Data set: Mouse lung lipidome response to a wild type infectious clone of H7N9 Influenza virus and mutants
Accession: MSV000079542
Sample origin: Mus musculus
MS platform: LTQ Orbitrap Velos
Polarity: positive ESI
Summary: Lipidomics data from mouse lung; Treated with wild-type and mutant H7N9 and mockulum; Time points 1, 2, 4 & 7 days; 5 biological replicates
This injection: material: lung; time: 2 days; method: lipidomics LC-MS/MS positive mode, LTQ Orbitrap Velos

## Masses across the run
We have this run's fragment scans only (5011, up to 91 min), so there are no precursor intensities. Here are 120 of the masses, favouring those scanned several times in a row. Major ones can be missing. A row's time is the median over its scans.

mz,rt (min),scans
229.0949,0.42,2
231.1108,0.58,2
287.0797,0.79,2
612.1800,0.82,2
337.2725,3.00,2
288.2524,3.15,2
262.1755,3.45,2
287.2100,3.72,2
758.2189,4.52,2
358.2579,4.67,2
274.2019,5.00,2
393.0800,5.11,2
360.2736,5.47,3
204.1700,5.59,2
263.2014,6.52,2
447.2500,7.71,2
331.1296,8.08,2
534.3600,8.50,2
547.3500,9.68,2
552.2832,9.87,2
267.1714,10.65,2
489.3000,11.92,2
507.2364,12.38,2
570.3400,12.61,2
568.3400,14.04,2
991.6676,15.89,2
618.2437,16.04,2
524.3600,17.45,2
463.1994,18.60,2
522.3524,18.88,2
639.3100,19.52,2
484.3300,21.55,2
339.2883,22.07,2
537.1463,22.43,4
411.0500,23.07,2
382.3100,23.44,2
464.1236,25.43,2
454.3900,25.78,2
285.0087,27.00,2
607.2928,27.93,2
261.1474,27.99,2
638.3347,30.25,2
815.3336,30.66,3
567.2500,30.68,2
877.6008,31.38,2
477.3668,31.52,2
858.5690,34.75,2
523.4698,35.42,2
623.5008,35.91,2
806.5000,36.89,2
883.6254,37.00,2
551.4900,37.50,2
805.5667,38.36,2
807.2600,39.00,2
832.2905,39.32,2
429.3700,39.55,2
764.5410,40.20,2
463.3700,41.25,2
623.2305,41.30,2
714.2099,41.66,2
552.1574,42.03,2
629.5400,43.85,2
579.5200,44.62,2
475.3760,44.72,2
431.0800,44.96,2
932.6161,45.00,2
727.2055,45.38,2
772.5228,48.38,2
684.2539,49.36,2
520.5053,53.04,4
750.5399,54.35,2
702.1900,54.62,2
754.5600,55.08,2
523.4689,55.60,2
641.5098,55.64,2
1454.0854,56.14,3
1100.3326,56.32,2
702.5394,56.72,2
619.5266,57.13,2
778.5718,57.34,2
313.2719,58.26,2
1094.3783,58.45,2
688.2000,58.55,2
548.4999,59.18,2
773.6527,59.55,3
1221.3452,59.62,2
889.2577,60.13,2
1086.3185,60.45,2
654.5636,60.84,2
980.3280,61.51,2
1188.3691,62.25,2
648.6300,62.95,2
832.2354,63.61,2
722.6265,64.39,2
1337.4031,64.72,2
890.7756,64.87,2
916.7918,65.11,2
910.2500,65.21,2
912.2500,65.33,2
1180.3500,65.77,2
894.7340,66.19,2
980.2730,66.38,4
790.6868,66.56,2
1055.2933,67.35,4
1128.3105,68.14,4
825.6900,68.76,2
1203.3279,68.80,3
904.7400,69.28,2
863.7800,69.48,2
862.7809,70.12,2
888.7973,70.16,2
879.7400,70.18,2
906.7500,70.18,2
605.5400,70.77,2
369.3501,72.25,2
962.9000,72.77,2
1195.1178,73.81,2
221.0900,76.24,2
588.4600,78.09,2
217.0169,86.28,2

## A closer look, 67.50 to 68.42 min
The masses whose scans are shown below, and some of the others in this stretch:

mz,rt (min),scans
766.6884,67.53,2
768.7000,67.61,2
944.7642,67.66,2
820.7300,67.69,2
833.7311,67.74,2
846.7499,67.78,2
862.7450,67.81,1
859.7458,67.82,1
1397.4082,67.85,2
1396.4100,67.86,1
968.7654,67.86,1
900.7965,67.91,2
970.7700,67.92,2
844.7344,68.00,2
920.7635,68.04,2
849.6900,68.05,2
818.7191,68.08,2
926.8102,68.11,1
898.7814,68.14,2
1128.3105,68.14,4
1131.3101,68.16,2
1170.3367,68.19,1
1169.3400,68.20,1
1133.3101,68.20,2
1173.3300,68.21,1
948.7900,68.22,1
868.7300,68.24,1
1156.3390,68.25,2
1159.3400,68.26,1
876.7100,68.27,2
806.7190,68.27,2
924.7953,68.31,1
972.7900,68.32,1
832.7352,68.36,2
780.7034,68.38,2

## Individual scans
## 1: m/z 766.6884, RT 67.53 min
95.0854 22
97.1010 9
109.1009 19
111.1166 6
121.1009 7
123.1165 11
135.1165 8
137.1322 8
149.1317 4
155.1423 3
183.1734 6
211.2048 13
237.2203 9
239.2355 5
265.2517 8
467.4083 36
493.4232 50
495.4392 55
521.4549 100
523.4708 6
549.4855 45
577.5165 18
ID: Level 3: TG 44:1 | C47H88O6 | [M+NH4]+.

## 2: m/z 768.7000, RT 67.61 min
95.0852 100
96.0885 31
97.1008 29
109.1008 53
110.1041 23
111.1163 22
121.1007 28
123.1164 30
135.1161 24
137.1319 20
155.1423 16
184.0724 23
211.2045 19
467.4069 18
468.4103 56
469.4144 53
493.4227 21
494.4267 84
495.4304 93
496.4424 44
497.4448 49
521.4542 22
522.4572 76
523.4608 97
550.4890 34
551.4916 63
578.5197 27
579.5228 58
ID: Formula only (level 4): ion C47H94NO6+; adduct uncertain.

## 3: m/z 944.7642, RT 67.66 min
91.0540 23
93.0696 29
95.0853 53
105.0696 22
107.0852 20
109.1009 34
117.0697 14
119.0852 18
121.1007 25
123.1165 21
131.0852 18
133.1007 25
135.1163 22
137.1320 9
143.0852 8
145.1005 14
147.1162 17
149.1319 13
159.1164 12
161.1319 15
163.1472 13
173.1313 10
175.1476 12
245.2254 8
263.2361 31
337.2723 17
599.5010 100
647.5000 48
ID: Level 3: TG 58:10 | C61H98O6 | [M+NH4]+.

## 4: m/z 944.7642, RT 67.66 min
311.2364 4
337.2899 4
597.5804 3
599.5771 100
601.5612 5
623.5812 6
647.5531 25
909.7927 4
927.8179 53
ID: C61H102NO6+; most likely C61H98O6 as [M+NH4]+. No structure assigned. Confidence 0.93. Class: Glycerolipids. A better scan would help confirm this.

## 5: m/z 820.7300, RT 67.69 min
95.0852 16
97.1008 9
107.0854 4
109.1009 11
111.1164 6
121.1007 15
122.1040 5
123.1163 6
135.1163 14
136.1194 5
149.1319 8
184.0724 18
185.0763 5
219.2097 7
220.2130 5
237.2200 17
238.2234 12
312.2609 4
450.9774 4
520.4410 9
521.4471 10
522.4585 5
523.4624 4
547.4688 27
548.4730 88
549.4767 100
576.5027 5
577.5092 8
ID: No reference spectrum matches. No confident formula. Low-mass fragments fit 135.1163 C10H15+, 121.1007 C9H13+, 109.1009 C8H13+, 97.1008 C7H13+, 95.0852 C7H11+.

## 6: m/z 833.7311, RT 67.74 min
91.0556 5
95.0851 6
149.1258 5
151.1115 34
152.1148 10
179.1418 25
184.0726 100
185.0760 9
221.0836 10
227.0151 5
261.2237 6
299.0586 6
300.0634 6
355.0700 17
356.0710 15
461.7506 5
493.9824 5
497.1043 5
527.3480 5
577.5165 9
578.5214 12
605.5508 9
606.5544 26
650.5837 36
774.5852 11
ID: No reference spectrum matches. No confident formula. Low-mass fragments fit 151.1115 C10H15O+, 95.0851 C7H11+.

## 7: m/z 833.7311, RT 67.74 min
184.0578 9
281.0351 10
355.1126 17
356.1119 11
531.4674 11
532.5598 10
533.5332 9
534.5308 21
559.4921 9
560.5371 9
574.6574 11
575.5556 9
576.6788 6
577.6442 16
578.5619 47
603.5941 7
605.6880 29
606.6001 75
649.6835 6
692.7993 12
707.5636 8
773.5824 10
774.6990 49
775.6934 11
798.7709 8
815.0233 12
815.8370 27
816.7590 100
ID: Best ion formula, uncertain: C51H97N2O6+. Another ion of the same compound would help confirm this.

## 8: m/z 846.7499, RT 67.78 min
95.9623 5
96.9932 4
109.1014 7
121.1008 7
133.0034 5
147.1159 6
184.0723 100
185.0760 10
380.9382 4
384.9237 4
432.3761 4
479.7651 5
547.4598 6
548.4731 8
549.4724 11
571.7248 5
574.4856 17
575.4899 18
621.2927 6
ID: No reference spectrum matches. No confident formula. Low-mass fragments fit 147.1159 C11H15+, 121.1008 C9H13+, 109.1014 C8H13+.

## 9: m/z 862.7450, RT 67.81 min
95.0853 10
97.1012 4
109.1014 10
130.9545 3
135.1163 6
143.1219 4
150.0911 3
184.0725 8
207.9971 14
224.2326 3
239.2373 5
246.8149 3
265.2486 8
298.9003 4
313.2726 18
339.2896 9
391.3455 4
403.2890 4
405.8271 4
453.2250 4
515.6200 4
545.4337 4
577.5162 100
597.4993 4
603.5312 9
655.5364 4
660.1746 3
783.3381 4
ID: Best ion formula, uncertain: C53H100NO7+.

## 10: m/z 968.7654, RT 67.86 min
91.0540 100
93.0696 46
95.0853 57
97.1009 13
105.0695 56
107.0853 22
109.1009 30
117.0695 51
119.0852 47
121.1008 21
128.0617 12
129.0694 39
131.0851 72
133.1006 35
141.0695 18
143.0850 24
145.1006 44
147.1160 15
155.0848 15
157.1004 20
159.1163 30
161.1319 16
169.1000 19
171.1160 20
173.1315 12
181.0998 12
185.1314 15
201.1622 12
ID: C63H102NO6+; most likely C63H98O6 as [M+NH4]+. No structure assigned. Confidence 0.98. Class: Glycerolipids.

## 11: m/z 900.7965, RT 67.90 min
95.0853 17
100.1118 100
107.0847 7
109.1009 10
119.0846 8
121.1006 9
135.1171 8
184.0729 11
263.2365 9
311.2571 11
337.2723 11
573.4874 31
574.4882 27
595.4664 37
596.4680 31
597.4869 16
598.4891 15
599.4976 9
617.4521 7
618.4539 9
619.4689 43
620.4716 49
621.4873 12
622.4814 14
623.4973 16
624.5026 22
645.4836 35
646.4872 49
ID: Best ion formula, uncertain: C57H106NO6+.

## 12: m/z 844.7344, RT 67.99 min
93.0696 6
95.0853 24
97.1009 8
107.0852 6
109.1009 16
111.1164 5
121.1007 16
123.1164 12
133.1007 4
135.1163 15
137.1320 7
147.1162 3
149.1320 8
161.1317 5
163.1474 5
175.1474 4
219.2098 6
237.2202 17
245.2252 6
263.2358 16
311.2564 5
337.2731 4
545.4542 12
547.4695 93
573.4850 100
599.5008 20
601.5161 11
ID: Level 3: TG 50:4 | C53H94O6 | [M+NH4]+.

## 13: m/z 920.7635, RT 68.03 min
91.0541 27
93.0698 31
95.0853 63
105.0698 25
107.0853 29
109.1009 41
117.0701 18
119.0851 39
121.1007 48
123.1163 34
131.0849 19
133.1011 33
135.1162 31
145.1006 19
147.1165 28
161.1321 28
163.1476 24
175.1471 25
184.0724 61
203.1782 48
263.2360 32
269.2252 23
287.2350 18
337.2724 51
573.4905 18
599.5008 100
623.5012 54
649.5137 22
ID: [M+NH4]+ of TG 56:8, C59H98O6 (rule-based lipid annotation).

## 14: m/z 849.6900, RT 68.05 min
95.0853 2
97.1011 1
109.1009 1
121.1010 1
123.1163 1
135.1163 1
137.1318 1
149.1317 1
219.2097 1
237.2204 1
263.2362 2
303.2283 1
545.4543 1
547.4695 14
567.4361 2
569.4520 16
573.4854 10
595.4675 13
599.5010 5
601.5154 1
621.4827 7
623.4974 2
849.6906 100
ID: Comes out with scan 12, and the two masses fit one molecule, C53H94O6, as [M+NH4]+ there and [M+Na]+ here. That would make the ion C53H94NaO6+.

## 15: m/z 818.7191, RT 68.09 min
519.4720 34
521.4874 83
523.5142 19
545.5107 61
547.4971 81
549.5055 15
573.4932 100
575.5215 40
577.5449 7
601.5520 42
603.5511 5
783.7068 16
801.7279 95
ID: Best ion formula, uncertain: C51H96NO6+. Confidence 0.76. Class: Glycerolipids.

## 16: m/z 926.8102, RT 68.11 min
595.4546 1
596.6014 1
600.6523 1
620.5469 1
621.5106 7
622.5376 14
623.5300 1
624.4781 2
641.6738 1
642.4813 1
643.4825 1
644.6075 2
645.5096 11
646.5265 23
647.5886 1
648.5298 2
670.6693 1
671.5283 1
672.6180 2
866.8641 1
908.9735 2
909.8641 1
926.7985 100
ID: The ion is C59H108NO6+. A better scan would help confirm this.

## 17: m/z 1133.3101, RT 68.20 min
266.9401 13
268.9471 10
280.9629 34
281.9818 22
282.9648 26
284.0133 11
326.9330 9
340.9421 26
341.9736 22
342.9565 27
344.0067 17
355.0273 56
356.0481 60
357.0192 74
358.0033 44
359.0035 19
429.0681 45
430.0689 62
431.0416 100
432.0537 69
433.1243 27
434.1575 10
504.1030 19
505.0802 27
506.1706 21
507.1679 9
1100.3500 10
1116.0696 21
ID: Likely siloxane background ion. A better scan would help confirm this. Confidence 0.93.

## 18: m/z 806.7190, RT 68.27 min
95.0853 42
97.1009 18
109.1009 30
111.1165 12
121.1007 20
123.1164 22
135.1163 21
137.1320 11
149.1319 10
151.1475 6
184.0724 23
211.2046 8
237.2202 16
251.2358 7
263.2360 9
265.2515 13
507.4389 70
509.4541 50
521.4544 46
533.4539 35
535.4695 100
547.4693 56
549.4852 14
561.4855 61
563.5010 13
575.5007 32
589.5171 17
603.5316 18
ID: Lipid: TG 47:2 (C50H92O6, [M+NH4]+).

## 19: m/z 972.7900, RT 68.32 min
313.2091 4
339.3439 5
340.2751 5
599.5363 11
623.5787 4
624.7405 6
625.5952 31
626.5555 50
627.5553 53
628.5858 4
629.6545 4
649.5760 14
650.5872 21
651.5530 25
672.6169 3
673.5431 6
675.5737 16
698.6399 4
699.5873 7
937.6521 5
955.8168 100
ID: Best ion formula, uncertain: C63H104NO6+. The selected precursor is its M+2 isotope peak.

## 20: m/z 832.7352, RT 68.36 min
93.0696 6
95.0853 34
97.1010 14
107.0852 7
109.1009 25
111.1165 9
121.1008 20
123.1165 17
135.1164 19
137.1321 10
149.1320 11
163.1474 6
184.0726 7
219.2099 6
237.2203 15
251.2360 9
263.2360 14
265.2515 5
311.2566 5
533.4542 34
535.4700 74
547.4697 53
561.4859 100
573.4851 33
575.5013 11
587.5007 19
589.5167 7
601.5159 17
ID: [M+NH4]+ of TG 49:3, C52H94O6 (rule-based lipid annotation).

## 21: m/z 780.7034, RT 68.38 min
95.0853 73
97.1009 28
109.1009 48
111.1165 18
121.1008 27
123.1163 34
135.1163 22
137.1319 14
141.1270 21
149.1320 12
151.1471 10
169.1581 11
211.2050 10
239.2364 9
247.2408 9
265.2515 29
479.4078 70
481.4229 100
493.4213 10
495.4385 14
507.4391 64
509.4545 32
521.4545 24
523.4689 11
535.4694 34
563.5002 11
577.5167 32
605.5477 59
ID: Lipid: TG 45:1 (C48H90O6, [M+NH4]+).

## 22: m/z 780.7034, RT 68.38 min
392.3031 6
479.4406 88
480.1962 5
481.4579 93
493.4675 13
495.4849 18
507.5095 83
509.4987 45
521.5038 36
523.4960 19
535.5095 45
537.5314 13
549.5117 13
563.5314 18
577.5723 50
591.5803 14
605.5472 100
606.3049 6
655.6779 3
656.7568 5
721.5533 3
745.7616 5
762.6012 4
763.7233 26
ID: Best ion formula, uncertain: C48H94NO6+.

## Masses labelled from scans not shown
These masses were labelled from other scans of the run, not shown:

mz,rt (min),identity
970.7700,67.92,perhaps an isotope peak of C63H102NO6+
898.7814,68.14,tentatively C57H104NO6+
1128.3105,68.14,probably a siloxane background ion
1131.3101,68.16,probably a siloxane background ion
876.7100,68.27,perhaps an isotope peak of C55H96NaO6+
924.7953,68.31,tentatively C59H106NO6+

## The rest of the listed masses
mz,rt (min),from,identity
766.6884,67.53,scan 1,"TG 44:1, C47H88O6 [M+NH4]+"
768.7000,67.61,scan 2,C47H94NO6+
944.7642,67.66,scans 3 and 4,"TG 58:10, C61H98O6 [M+NH4]+"
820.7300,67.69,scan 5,unknown
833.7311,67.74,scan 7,tentatively C51H97N2O6+
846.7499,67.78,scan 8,unknown
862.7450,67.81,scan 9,tentatively C53H100NO7+
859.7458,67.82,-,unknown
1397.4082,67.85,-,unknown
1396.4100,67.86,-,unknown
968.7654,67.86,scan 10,probably C63H98O6 [M+NH4]+
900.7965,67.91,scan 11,tentatively C57H106NO6+
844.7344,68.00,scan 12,"TG 50:4, C53H94O6 [M+NH4]+"
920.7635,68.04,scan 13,"TG 56:8, C59H98O6 [M+NH4]+"
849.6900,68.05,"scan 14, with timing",probably [M+Na]+ of the molecule that gives 844.7344 (TG 50:4)
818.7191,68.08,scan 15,tentatively C51H96NO6+
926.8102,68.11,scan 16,probably C59H108NO6+
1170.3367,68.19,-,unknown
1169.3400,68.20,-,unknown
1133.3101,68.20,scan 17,probably a siloxane background ion
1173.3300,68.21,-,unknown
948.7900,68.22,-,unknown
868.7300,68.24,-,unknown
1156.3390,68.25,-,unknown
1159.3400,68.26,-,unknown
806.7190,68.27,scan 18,"TG 47:2, C50H92O6 [M+NH4]+"
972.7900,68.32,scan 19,perhaps an isotope peak of C63H104NO6+
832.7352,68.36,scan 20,"TG 49:3, C52H94O6 [M+NH4]+"
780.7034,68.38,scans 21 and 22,"TG 45:1, C48H90O6 [M+NH4]+"

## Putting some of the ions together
- At 68.00 min, 2 masses probably come from one molecule, TG 50:4 (C53H94O6): 844.7344 [M+NH4]+ and 849.6900 [M+Na]+.